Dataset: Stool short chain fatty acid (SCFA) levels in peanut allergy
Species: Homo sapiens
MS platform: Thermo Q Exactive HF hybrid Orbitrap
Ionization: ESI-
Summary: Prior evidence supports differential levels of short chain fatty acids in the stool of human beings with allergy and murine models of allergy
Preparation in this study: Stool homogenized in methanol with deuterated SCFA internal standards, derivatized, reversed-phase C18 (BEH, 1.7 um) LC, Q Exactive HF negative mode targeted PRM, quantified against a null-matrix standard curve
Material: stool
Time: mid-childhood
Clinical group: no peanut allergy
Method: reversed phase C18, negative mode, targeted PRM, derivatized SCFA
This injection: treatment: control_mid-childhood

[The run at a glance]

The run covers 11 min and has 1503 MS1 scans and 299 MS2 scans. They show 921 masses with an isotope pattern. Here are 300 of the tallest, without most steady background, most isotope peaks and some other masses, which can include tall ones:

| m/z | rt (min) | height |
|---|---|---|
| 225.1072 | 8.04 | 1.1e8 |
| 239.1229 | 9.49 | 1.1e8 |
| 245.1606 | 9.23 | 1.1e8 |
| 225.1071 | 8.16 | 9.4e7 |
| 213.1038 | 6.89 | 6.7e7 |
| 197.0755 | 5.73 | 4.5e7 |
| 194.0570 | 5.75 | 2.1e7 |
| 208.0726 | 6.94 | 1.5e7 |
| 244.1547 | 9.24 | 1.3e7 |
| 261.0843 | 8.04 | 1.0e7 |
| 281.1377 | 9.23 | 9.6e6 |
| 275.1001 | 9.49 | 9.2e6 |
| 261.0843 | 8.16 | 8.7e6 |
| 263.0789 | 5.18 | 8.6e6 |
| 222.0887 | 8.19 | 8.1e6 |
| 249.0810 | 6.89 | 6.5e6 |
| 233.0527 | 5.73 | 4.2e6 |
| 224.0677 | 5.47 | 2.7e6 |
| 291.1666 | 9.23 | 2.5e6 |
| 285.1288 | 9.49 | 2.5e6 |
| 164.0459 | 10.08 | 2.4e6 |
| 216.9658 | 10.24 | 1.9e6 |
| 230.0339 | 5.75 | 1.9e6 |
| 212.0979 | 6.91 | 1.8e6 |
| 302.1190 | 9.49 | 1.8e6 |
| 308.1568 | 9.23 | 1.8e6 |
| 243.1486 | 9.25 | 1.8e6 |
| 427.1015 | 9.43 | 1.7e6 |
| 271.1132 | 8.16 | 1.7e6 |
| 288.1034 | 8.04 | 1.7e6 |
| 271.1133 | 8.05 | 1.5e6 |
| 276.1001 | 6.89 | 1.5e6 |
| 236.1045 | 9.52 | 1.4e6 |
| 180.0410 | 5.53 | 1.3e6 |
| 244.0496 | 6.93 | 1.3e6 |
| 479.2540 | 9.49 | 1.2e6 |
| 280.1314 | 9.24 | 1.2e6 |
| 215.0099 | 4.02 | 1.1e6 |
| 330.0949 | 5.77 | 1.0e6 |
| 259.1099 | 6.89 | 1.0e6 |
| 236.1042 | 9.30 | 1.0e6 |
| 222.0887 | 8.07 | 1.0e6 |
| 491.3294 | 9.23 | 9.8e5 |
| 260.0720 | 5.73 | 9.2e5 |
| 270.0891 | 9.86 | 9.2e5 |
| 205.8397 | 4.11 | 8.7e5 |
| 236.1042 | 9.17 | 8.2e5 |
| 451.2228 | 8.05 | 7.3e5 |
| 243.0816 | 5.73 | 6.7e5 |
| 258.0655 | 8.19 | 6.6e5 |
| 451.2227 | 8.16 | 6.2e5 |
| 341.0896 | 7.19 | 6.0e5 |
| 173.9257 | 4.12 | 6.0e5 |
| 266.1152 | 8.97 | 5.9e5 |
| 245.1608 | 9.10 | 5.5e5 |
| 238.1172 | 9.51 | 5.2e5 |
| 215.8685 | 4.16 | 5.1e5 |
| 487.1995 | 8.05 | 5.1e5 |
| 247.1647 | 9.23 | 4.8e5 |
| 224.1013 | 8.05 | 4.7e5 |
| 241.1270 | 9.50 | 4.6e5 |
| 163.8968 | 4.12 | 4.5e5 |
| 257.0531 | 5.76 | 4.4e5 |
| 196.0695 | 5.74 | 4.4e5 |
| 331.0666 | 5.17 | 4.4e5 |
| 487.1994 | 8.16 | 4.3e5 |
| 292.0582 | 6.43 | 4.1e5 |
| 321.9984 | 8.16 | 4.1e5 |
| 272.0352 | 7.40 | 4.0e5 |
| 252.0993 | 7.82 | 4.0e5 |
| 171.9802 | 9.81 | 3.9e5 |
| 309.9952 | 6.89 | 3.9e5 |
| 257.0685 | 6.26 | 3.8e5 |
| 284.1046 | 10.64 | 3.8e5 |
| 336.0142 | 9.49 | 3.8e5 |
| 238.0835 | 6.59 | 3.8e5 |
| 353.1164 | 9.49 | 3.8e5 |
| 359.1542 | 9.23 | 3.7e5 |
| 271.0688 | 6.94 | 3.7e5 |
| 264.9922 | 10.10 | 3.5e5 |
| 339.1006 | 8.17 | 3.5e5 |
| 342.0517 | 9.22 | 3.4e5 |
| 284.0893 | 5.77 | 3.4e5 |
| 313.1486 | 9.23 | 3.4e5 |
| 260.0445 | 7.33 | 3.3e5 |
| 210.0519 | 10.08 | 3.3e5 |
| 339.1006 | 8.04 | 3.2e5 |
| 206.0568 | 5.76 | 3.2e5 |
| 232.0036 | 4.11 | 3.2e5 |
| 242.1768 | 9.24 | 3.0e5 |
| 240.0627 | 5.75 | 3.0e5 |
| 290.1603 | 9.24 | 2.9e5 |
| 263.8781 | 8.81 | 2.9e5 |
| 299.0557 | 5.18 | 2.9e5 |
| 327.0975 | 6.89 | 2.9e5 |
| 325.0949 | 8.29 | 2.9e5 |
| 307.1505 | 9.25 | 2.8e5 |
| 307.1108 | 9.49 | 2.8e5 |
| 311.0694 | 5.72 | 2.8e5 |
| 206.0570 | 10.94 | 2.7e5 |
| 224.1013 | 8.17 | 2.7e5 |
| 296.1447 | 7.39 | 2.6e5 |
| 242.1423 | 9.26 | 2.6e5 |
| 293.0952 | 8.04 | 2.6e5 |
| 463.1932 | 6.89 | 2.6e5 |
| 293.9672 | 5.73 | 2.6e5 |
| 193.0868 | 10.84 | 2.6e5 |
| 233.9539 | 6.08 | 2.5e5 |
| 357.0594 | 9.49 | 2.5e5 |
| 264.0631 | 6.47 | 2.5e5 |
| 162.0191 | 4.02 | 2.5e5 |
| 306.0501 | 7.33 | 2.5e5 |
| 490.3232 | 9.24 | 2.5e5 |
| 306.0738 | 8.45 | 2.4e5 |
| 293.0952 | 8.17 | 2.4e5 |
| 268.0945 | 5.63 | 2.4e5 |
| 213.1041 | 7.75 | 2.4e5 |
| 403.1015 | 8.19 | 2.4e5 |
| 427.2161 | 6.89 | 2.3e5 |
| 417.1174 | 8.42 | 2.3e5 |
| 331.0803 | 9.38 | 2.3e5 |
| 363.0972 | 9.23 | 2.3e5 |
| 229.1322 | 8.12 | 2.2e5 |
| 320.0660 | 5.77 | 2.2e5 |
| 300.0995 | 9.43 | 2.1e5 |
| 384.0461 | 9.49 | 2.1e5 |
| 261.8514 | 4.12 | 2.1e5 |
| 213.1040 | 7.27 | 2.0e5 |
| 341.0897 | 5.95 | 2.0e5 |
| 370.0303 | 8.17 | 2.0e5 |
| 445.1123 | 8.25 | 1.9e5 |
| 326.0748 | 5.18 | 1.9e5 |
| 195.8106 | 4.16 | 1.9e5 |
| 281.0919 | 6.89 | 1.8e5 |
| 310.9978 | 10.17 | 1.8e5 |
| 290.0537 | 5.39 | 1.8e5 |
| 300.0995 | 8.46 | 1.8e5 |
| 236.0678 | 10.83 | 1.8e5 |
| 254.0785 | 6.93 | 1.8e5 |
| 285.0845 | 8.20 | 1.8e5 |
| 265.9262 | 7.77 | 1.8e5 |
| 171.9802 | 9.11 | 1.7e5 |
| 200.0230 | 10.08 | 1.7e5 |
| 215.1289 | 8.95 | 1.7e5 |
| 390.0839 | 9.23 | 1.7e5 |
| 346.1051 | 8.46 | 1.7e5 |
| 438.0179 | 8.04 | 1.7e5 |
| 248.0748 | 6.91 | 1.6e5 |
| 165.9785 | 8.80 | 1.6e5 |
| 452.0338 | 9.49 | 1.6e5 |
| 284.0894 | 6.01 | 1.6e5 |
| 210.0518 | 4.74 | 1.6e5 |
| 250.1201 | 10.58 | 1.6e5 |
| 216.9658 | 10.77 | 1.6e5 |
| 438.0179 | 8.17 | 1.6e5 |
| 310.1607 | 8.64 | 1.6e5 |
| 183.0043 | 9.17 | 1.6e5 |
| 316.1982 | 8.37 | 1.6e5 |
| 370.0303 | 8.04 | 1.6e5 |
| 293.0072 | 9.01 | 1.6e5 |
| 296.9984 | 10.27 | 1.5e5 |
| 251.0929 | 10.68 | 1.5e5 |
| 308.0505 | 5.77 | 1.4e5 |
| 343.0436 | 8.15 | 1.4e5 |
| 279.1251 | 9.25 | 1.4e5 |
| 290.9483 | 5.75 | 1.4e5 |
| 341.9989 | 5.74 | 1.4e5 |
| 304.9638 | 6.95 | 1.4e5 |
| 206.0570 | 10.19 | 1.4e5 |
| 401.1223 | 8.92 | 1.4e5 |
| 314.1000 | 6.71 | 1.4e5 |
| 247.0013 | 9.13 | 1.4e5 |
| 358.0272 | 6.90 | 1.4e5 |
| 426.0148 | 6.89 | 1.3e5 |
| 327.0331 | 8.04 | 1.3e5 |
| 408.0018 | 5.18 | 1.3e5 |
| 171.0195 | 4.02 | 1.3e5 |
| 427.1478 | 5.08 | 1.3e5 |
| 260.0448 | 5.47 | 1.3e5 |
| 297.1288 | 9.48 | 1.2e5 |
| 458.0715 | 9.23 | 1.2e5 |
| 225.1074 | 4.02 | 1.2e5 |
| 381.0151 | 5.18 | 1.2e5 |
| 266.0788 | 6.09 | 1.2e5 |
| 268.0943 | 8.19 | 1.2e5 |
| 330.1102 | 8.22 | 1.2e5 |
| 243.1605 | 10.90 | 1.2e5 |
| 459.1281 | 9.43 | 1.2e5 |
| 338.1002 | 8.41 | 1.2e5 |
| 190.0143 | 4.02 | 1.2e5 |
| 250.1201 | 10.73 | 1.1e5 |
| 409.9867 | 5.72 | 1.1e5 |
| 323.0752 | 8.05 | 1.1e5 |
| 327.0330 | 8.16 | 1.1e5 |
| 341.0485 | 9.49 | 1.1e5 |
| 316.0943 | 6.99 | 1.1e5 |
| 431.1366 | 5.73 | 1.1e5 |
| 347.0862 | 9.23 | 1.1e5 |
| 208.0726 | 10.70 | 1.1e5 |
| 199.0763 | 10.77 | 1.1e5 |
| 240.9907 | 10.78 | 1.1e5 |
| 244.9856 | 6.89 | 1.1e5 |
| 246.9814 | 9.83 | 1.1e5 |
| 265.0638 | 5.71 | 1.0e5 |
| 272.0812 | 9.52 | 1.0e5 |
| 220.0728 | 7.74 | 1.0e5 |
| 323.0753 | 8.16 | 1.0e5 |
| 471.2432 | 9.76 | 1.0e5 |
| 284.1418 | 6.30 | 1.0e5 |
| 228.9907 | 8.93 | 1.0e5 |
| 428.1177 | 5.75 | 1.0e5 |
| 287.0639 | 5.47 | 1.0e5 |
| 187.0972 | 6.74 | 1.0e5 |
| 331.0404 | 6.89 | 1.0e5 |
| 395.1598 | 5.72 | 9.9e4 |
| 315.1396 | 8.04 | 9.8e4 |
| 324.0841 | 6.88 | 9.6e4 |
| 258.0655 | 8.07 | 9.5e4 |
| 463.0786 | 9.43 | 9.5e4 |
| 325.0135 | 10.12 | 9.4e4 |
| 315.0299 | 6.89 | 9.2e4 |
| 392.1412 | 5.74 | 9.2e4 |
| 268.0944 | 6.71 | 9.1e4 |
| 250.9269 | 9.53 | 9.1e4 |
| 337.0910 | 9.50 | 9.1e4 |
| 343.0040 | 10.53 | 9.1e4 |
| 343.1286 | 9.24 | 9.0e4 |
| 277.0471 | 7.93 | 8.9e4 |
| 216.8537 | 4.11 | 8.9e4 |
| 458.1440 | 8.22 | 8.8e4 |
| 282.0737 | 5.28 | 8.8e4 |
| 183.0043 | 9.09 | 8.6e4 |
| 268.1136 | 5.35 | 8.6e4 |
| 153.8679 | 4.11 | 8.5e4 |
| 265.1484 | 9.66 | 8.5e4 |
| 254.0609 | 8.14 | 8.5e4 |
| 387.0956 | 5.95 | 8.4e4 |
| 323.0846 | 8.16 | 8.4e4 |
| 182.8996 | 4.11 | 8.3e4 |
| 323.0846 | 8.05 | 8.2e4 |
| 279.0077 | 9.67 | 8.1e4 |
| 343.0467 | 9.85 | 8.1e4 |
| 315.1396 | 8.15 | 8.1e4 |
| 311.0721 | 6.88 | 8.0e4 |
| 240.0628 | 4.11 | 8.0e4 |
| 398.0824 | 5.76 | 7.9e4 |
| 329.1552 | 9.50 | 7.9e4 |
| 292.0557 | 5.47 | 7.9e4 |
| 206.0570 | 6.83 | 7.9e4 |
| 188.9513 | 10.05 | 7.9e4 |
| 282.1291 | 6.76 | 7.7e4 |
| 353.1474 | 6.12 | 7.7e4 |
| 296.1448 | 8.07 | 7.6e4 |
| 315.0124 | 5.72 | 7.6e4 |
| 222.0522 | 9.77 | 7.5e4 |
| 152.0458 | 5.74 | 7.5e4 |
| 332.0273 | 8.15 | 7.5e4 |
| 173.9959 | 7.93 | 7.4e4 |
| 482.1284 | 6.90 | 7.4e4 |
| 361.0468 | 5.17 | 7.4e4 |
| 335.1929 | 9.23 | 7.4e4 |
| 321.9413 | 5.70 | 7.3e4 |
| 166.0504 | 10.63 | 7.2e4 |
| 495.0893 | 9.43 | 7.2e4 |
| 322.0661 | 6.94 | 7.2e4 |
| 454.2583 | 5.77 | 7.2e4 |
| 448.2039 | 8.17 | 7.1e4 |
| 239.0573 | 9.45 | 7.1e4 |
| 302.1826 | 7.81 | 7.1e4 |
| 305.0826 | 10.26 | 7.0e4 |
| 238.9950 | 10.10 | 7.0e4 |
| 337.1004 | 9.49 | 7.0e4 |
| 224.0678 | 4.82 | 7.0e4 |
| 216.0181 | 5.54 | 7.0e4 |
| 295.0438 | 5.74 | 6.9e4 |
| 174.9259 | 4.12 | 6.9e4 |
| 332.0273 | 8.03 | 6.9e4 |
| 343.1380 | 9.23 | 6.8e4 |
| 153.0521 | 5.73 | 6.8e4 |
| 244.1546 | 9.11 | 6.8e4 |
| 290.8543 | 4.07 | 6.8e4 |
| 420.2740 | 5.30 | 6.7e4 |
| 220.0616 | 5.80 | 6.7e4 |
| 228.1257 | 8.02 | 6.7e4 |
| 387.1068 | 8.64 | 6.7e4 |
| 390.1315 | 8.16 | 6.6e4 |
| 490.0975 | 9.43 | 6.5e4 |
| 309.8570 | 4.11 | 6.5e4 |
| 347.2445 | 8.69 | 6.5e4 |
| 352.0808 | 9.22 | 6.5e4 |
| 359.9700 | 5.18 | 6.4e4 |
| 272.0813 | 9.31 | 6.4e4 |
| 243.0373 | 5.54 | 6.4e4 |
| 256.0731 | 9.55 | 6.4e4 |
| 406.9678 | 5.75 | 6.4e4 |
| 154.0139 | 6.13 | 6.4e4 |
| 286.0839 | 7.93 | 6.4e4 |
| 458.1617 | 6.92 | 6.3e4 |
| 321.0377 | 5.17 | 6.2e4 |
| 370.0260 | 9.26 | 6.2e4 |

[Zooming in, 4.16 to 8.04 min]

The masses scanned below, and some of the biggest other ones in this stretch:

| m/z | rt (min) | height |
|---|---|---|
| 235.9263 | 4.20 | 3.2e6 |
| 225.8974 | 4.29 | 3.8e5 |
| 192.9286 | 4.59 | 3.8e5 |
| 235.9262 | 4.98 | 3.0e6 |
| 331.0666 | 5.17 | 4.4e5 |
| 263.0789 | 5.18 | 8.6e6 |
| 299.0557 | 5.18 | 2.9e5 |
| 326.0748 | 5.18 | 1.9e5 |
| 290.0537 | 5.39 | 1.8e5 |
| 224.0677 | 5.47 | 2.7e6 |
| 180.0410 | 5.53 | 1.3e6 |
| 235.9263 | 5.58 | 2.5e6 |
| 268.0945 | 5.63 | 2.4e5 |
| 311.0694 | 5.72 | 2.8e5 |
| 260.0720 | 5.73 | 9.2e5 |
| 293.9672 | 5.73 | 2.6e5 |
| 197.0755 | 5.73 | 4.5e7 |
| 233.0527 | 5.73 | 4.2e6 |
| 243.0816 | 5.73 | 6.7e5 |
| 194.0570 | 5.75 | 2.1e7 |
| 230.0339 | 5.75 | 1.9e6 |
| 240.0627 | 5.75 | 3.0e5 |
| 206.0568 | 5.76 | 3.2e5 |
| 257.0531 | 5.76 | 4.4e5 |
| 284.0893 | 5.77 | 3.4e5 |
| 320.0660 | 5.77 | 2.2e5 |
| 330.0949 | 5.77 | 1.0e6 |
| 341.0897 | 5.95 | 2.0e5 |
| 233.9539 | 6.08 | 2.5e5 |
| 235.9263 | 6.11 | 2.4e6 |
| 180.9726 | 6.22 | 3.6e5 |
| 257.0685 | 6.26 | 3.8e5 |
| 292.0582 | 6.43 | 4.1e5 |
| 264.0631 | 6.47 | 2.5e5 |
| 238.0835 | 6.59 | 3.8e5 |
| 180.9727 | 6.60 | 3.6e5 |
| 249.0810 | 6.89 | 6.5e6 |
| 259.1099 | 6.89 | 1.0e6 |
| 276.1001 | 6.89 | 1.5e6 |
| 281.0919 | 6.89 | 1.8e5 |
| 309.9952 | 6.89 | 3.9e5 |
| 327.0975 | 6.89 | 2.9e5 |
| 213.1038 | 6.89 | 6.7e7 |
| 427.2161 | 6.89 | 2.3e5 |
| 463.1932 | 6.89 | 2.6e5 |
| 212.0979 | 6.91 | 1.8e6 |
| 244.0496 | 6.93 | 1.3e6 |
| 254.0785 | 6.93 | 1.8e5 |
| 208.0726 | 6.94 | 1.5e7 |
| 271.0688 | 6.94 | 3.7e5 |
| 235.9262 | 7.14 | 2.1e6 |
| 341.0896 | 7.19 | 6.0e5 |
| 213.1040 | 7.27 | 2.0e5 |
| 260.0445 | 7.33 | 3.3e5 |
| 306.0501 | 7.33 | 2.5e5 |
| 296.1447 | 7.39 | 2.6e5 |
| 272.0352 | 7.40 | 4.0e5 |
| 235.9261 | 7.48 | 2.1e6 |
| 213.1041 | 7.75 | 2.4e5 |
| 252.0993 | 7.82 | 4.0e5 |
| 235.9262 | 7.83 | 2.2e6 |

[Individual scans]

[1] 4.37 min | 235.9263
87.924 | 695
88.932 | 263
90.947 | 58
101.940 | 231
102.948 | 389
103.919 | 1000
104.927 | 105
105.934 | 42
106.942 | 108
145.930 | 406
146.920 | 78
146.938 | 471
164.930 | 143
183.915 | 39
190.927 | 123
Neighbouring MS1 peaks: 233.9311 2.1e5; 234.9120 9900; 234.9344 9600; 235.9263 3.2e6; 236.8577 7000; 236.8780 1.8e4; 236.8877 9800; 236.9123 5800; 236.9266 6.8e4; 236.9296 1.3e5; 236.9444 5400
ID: Likely inorganic or metal-containing ion. Estimated probability 0.80.

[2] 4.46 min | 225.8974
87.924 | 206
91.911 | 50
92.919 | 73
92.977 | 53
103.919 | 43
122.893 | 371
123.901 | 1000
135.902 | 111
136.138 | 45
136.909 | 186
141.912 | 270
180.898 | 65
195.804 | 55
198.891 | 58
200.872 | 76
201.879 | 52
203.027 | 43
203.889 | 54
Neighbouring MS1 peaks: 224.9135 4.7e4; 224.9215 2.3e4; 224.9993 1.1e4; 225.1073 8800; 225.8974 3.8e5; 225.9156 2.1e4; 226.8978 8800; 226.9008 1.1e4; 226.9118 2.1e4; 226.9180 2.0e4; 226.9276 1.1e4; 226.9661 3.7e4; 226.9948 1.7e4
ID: Likely inorganic or metal-containing ion. Estimated probability 0.80.

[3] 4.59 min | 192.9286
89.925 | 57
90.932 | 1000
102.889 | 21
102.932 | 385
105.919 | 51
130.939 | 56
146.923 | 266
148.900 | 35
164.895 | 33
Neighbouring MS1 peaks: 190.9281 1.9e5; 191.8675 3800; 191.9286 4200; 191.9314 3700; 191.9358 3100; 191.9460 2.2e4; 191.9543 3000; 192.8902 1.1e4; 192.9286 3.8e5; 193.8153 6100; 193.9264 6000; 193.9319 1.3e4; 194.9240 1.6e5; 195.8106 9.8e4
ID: Likely inorganic or metal-containing ion. Estimated probability 0.80.

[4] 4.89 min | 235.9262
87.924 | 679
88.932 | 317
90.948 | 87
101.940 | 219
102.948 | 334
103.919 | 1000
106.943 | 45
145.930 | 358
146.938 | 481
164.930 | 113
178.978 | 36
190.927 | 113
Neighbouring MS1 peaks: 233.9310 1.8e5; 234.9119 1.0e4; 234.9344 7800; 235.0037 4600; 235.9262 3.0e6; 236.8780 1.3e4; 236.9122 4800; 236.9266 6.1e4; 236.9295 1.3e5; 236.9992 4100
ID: Likely inorganic or metal-containing ion. Estimated probability 0.80.

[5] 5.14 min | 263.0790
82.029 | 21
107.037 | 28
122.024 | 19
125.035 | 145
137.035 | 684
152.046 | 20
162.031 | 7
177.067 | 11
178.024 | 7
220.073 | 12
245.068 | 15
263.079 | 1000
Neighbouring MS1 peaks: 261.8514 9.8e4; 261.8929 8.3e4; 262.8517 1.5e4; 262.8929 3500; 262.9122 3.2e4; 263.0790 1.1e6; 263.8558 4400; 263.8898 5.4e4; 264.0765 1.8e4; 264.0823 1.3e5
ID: Tentative composition C11H11N4O4-. Estimated probability 0.85.
Peak assignments:
263.079 = precursor
125.035 = C5H5N2O2- loss of C6H6N2O2
107.037 = C4H3N4- loss of C7H8O4

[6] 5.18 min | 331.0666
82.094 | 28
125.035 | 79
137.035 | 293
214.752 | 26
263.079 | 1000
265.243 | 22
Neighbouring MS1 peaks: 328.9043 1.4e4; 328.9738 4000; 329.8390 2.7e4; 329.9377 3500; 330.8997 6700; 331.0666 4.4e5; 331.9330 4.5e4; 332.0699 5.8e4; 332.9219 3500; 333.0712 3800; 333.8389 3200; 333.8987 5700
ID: Appears at about the same time as scan 5, and together they fit one molecule, C11H12N4O4, as [M-H]- there and [M-H+HCOONa]- here. The ion is then C12H12N4NaO6-.

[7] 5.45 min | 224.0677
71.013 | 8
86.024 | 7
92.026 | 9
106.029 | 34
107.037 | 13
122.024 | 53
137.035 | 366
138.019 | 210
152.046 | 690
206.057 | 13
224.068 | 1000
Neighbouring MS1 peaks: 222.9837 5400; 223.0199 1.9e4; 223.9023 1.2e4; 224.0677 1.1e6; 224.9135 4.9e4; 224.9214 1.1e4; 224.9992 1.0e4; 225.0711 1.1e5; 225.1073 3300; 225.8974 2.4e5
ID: [M-H]- of C9H11N3O4, probably 2-hydroxy-N'-(4-nitrophenyl)propanehydrazide, CC(O)C(=O)NNc1ccc([N+](=O)[O-])cc1. Estimated probability 0.72. Likely class: Benzene and substituted derivatives.
Peak assignments:
224.068 = precursor
152.046 = C6H6N3O2- loss of C3H4O2
138.019 = C6H4NO3- loss of C3H6N2O
122.024 = C6H4NO2- loss of C3H6N2O2
106.029 = C6H4NO- loss of C3H6N2O3
Possible structures for C9H11N3O4 [M-H]- (probability):
0.72 2-hydroxy-N'-(4-nitrophenyl)propanehydrazide, CC(O)C(=O)NNc1ccc([N+](=O)[O-])cc1
0.28 something else

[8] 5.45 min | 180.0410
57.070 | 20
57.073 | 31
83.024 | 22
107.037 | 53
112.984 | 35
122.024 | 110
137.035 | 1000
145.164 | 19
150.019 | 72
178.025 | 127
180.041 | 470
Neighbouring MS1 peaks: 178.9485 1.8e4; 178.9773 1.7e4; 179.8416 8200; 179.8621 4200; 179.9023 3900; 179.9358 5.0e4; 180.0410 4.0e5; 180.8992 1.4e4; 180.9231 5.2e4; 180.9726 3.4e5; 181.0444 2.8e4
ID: C7H6N3O3-; most likely C7H7N3O3 as [M-H]-. No structure assigned. Estimated probability 0.77. Likely class: Benzene and substituted derivatives.
Peak assignments:
180.041 = precursor
122.024 = C6H4NO2- loss of CH2N2O
Possible structures for C7H7N3O3 [M-H]- (probability):
0.23 N-(4-nitroanilino)formamide, O=CNNc1ccc([N+](=O)[O-])cc1
0.05 2-hydrazinyl-5-nitrobenzaldehyde, NNc1ccc([N+](=O)[O-])cc1C=O
0.72 something else

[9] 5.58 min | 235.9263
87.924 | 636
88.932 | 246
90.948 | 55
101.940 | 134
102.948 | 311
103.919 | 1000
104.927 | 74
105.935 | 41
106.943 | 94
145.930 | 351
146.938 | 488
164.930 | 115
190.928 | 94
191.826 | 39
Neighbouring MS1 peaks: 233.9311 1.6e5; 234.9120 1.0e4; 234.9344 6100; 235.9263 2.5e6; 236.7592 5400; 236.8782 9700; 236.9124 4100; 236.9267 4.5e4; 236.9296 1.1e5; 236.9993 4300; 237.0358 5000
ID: Likely inorganic or metal-containing ion. Estimated probability 0.80.

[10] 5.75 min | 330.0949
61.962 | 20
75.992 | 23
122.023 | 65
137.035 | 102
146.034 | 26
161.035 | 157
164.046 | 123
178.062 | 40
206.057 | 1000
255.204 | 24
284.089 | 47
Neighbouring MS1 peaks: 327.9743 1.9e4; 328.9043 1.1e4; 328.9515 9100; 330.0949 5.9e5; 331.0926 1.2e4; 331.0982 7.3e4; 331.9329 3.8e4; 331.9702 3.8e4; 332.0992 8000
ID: Tentative composition C12H16N3O8-. A better scan would help confirm this. Estimated probability 0.72.
Peak assignments:
284.089 = C11H14N3O6- loss of CH2O2
206.057 = C9H8N3O3- loss of C3H8O5
178.062 = C8H8N3O2- loss of C4H8O6
164.046 = C7H6N3O2- loss of C5H10O6
161.035 = C8H5N2O2- loss of C4H11NO6
122.023 = C6H4NO2-

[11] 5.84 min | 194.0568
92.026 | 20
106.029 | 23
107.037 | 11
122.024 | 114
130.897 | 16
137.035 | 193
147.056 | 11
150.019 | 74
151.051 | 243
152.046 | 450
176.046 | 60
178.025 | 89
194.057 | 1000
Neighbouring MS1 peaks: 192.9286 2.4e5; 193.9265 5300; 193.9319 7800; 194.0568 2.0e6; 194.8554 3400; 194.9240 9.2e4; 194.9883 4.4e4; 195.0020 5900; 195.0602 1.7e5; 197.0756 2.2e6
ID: Tentatively N'-(4-nitrophenyl)acetohydrazide, CC(=O)NNc1ccc([N+](=O)[O-])cc1 or a related isomer (C8H9N3O3, [M-H]-). Estimated probability 0.51.
Peak assignments:
194.057 = precursor
178.025 = C7H4N3O3- loss of CH4
176.046 = C8H6N3O2- loss of H2O
152.046 = C6H6N3O2- loss of C2H2O
151.051 = C7H7N2O2- loss of HNCO
150.019 = C7H4NO3- loss of CH4N2
122.024 = C6H4NO2- loss of C2H4N2O
106.029 = C6H4NO- loss of C2H4N2O2
92.026 = C4H2N3- loss of C4H6O3
Possible structures for C8H9N3O3 [M-H]- (probability):
0.33 N'-(4-nitrophenyl)acetohydrazide, CC(=O)NNc1ccc([N+](=O)[O-])cc1
0.67 something else

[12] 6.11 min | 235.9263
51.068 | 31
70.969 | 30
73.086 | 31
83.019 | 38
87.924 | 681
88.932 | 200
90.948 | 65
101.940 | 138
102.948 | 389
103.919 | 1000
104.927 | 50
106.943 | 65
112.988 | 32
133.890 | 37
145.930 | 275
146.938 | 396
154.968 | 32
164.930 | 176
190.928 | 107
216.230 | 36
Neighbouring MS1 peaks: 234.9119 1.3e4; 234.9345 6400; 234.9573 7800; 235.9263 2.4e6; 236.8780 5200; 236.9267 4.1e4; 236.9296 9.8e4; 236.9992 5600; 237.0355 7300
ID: Likely inorganic or metal-containing ion. Estimated probability 0.80.

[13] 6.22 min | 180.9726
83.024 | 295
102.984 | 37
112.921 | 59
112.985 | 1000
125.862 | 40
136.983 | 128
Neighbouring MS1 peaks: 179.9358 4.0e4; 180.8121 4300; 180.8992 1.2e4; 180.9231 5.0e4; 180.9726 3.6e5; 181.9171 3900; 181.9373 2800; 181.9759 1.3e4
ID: Likely inorganic or metal-containing ion. Estimated probability 0.65.

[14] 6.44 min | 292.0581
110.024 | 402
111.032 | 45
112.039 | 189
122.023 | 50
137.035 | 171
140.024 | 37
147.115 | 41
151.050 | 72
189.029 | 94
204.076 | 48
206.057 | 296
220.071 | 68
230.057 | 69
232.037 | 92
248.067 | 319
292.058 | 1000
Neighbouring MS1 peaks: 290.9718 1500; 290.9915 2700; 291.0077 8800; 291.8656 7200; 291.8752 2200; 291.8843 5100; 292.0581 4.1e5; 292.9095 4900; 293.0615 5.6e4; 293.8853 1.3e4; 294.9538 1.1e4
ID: Precursor loses CO2 to 248.067, C2H4O2 to 232.037, C3H2O3 to 206.057.

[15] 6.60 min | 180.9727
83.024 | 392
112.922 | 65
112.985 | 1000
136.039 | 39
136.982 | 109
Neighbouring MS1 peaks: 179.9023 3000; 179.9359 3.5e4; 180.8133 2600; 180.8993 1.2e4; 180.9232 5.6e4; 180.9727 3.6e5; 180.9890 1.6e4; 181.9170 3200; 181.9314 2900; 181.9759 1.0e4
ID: Likely inorganic or metal-containing ion. Estimated probability 0.65.

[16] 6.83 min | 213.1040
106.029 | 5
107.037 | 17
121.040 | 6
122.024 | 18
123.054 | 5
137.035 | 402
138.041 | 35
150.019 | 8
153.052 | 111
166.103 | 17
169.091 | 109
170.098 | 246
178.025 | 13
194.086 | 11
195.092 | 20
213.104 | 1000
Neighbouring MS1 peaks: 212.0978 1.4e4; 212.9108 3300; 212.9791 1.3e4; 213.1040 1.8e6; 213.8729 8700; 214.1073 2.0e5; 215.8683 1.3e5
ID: Precursor loses HNCO to 170.098.

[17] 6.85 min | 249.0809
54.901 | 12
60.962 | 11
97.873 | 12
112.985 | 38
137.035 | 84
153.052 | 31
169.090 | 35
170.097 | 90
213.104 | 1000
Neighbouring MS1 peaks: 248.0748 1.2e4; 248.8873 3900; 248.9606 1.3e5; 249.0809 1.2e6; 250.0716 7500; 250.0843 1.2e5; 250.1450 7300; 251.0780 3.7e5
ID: Candidate ion formulas, none certain: C11H19ClO2P- 0.13. Precursor loses HCl to 213.104.

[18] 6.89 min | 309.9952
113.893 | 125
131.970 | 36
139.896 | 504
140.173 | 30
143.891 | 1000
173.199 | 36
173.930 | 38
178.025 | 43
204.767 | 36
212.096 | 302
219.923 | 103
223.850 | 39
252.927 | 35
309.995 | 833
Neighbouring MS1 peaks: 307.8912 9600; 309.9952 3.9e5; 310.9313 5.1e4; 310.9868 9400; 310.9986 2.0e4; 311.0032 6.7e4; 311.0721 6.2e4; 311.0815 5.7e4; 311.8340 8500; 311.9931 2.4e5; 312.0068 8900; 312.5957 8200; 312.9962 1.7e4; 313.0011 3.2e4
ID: Likely inorganic or metal-containing ion. Estimated probability 0.80.

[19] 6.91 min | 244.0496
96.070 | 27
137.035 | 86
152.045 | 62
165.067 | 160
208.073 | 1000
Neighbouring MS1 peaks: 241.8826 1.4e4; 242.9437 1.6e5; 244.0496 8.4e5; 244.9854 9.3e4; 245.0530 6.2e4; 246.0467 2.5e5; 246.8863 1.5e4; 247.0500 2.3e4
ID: Tentative composition C9H11ClN3O3-. Estimated probability 0.67.
Peak assignments:
208.073 = C9H10N3O3- loss of HCl
165.067 = C8H9N2O2- loss of CH2ClNO
152.045 = C6H6N3O2- loss of C3H5ClO
Possible structures for C9H11N3O3 [M+Cl]- (probability):
0.39 N'-(4-nitrophenyl)propanehydrazide, CCC(=O)NNc1ccc([N+](=O)[O-])cc1
0.04 2-(ethylamino)-5-nitrobenzamide, CCNc1ccc([N+](=O)[O-])cc1C(N)=O
0.57 something else

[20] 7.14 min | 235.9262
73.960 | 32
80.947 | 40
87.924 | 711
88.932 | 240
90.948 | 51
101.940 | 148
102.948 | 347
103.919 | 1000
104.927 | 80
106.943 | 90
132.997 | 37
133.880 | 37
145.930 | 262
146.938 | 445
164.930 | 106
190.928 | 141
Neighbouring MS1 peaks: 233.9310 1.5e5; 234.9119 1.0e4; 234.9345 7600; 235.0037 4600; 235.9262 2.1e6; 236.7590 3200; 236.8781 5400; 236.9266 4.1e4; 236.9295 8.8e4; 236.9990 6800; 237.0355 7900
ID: Likely inorganic or metal-containing ion. Estimated probability 0.80.

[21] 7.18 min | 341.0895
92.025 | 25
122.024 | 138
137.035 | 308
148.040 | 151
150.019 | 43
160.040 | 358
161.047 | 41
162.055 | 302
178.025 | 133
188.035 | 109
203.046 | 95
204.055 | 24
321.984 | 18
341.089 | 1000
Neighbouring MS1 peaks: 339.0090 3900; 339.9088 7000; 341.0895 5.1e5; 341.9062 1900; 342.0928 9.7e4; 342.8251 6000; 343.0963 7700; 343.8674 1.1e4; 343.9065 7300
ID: Tentative composition C16H13N4O5-. Estimated probability 0.73.
Peak assignments:
341.089 = precursor
203.046 = C10H7N2O3- loss of C6H6N2O2
188.035 = C10H6NO3- loss of C6H7N3O2
178.025 = C7H4N3O3- loss of C9H9NO2
162.055 = C9H8NO2- loss of C7H5N3O3
161.047 = C7H5N4O- loss of C9H8O4
160.040 = C9H6NO2- loss of C7H7N3O3
150.019 = C7H4NO3- loss of C9H9N3O2
148.040 = C8H6NO2- loss of C8H7N3O3
122.024 = C6H4NO2-
92.025 = C4H2N3-

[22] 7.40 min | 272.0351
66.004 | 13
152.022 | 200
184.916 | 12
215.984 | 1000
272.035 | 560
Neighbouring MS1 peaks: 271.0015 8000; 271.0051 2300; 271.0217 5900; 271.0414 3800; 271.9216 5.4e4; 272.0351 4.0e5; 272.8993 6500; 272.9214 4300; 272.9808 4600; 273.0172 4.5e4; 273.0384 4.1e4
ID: Likely inorganic or metal-containing ion. Estimated probability 0.65.

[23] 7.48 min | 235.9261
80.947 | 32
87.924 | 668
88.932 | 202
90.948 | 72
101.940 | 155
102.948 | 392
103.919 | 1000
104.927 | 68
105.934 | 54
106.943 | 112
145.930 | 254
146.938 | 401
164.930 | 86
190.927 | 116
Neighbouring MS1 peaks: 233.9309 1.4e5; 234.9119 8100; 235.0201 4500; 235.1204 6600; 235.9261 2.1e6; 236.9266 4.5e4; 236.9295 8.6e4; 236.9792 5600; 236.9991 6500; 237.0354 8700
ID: Likely inorganic or metal-containing ion. Estimated probability 0.80.

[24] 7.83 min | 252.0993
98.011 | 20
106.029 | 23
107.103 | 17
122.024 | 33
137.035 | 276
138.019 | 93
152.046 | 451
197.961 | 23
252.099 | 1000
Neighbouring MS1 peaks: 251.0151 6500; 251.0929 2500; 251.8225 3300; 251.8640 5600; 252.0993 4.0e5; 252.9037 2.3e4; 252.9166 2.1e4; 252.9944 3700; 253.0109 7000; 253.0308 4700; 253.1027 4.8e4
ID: Tentative composition C11H14N3O4-. Estimated probability 0.51.
Peak assignments:
252.099 = precursor
152.046 = C6H6N3O2- loss of C5H8O2
138.019 = C6H4NO3- loss of C5H10N2O
122.024 = C6H4NO2- loss of C5H10N2O2
106.029 = C6H4NO- loss of C5H10N2O3
Possible structures for C11H15N3O4 [M-H]- (probability):
0.18 tert-butyl N-(4-nitroanilino)carbamate, CC(C)(C)OC(=O)NNc1ccc([N+](=O)[O-])cc1
0.82 something else

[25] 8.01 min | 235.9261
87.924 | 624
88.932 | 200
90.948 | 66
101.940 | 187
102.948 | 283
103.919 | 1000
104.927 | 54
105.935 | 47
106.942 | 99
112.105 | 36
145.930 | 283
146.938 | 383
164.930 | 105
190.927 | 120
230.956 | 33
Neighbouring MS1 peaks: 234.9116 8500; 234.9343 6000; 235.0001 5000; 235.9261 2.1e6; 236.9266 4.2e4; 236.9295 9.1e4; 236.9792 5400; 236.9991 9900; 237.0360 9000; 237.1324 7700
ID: Likely inorganic or metal-containing ion. Estimated probability 0.80.

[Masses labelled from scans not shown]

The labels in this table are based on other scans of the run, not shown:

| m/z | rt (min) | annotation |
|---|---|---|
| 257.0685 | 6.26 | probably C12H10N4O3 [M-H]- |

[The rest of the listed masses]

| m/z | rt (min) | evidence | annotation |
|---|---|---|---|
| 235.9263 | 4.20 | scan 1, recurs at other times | probably an inorganic or metal-containing ion (perhaps background, or a peak's tail) |
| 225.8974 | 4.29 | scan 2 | probably an inorganic or metal-containing ion |
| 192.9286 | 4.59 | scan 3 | probably an inorganic or metal-containing ion |
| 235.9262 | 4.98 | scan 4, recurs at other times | probably an inorganic or metal-containing ion (perhaps background, or a peak's tail) |
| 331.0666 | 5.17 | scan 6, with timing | probably [M-H+HCOONa]- of the molecule that gives 263.0789 (tentatively C11H12N4O4) |
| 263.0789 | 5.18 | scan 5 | tentatively C11H11N4O4-, which with 299.0557, 326.0748 and 331.0666 fits [M-H]- of C11H12N4O4 |
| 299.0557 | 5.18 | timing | probably [M+Cl]- of the molecule that gives 263.0789 (tentatively C11H12N4O4) |
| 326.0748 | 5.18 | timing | probably [M+NO3]- of the molecule that gives 263.0789 (tentatively C11H12N4O4) |
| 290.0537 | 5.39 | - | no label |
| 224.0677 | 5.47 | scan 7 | likely 2-hydroxy-N'-(4-nitrophenyl)propanehydrazide, C9H11N3O4 [M-H]- |
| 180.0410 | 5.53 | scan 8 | probably C7H7N3O3 [M-H]- |
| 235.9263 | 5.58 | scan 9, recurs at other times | probably an inorganic or metal-containing ion (perhaps background, or a peak's tail) |
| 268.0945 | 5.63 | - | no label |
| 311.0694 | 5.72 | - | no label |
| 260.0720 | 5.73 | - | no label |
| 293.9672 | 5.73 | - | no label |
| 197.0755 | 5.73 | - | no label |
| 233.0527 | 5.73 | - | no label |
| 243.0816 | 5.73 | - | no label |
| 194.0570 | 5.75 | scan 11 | tentatively N'-(4-nitrophenyl)acetohydrazide or an isomer, C8H9N3O3 [M-H]- |
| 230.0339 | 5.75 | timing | probably [M+Cl]- of the molecule that gives 194.0570 (tentatively N'-(4-nitrophenyl)acetohydrazide or an isomer) |
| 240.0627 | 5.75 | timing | probably [M+HCOO]- of the molecule that gives 194.0570 (tentatively N'-(4-nitrophenyl)acetohydrazide or an isomer) |
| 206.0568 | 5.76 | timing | probably an in-source fragment of the molecule that gives 330.0949 (tentatively C11H15N3O6) |
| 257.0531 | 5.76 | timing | probably [M+NO3]- of the molecule that gives 194.0570 (tentatively N'-(4-nitrophenyl)acetohydrazide or an isomer) |
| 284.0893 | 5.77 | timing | probably [M-H]- of the molecule that gives 330.0949 (tentatively C11H15N3O6) |
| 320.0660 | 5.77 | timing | probably [M+Cl]- of the molecule that gives 330.0949 (tentatively C11H15N3O6) |
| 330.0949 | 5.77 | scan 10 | tentatively C12H16N3O8-, which with 284.0893, 320.0660 and 206.0568 fits [M+HCOO]- of C11H15N3O6 |
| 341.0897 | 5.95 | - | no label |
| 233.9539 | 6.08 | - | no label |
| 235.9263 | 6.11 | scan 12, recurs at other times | probably an inorganic or metal-containing ion (perhaps background, or a peak's tail) |
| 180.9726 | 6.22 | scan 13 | probably an inorganic or metal-containing ion |
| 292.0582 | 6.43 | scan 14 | no label |
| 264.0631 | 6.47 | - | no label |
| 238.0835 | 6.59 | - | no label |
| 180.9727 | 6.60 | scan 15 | probably an inorganic or metal-containing ion |
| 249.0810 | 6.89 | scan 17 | no label |
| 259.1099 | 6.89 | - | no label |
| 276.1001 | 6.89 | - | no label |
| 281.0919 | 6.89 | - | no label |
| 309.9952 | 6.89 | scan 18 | probably an inorganic or metal-containing ion |
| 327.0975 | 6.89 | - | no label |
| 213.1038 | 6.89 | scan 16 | no label |
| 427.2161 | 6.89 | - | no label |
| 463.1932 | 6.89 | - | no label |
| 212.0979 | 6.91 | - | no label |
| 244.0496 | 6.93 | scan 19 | tentatively C9H11ClN3O3-, which with 208.0726, 254.0785 and 271.0688 fits [M+Cl]- of C9H11N3O3 |
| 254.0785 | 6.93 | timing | probably [M+HCOO]- of the molecule that gives 244.0496 (tentatively C9H11N3O3) |
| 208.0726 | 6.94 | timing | probably [M-H]- of the molecule that gives 244.0496 (tentatively C9H11N3O3) |
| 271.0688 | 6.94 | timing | probably [M+NO3]- of the molecule that gives 244.0496 (tentatively C9H11N3O3) |
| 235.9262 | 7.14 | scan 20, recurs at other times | probably an inorganic or metal-containing ion (perhaps background, or a peak's tail) |
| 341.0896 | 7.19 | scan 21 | tentatively C16H13N4O5- |
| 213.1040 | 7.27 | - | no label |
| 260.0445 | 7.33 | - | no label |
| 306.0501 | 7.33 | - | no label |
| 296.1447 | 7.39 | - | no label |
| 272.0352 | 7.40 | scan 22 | probably an inorganic or metal-containing ion |
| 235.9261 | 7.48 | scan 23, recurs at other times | probably an inorganic or metal-containing ion (perhaps background, or a peak's tail) |
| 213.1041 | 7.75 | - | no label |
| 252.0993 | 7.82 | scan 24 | tentatively C11H14N3O4- |
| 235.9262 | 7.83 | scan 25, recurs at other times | probably an inorganic or metal-containing ion (perhaps background, or a peak's tail) |

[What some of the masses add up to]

- At 5.18 min, 4 masses probably come from one molecule, C11H12N4O4: 263.0789 [M-H]-, 299.0557 [M+Cl]-, 326.0748 [M+NO3]- and 331.0666 [M-H+HCOONa]-.
- At 5.75 min, 4 masses probably come from one molecule, tentatively N'-(4-nitrophenyl)acetohydrazide or an isomer (C8H9N3O3): 194.0570 [M-H]-, 240.0627 [M+HCOO]-, 230.0339 [M+Cl]- and 257.0531 [M+NO3]-.
- At 5.77 min, 4 masses probably come from one molecule, C11H15N3O6: 330.0949 [M+HCOO]-, 284.0893 [M-H]-, 320.0660 [M+Cl]- and 206.0568 fragment.
- At 6.93 min, 4 masses probably come from one molecule, C9H11N3O3: 244.0496 [M+Cl]-, 208.0726 [M-H]-, 254.0785 [M+HCOO]- and 271.0688 [M+NO3]-.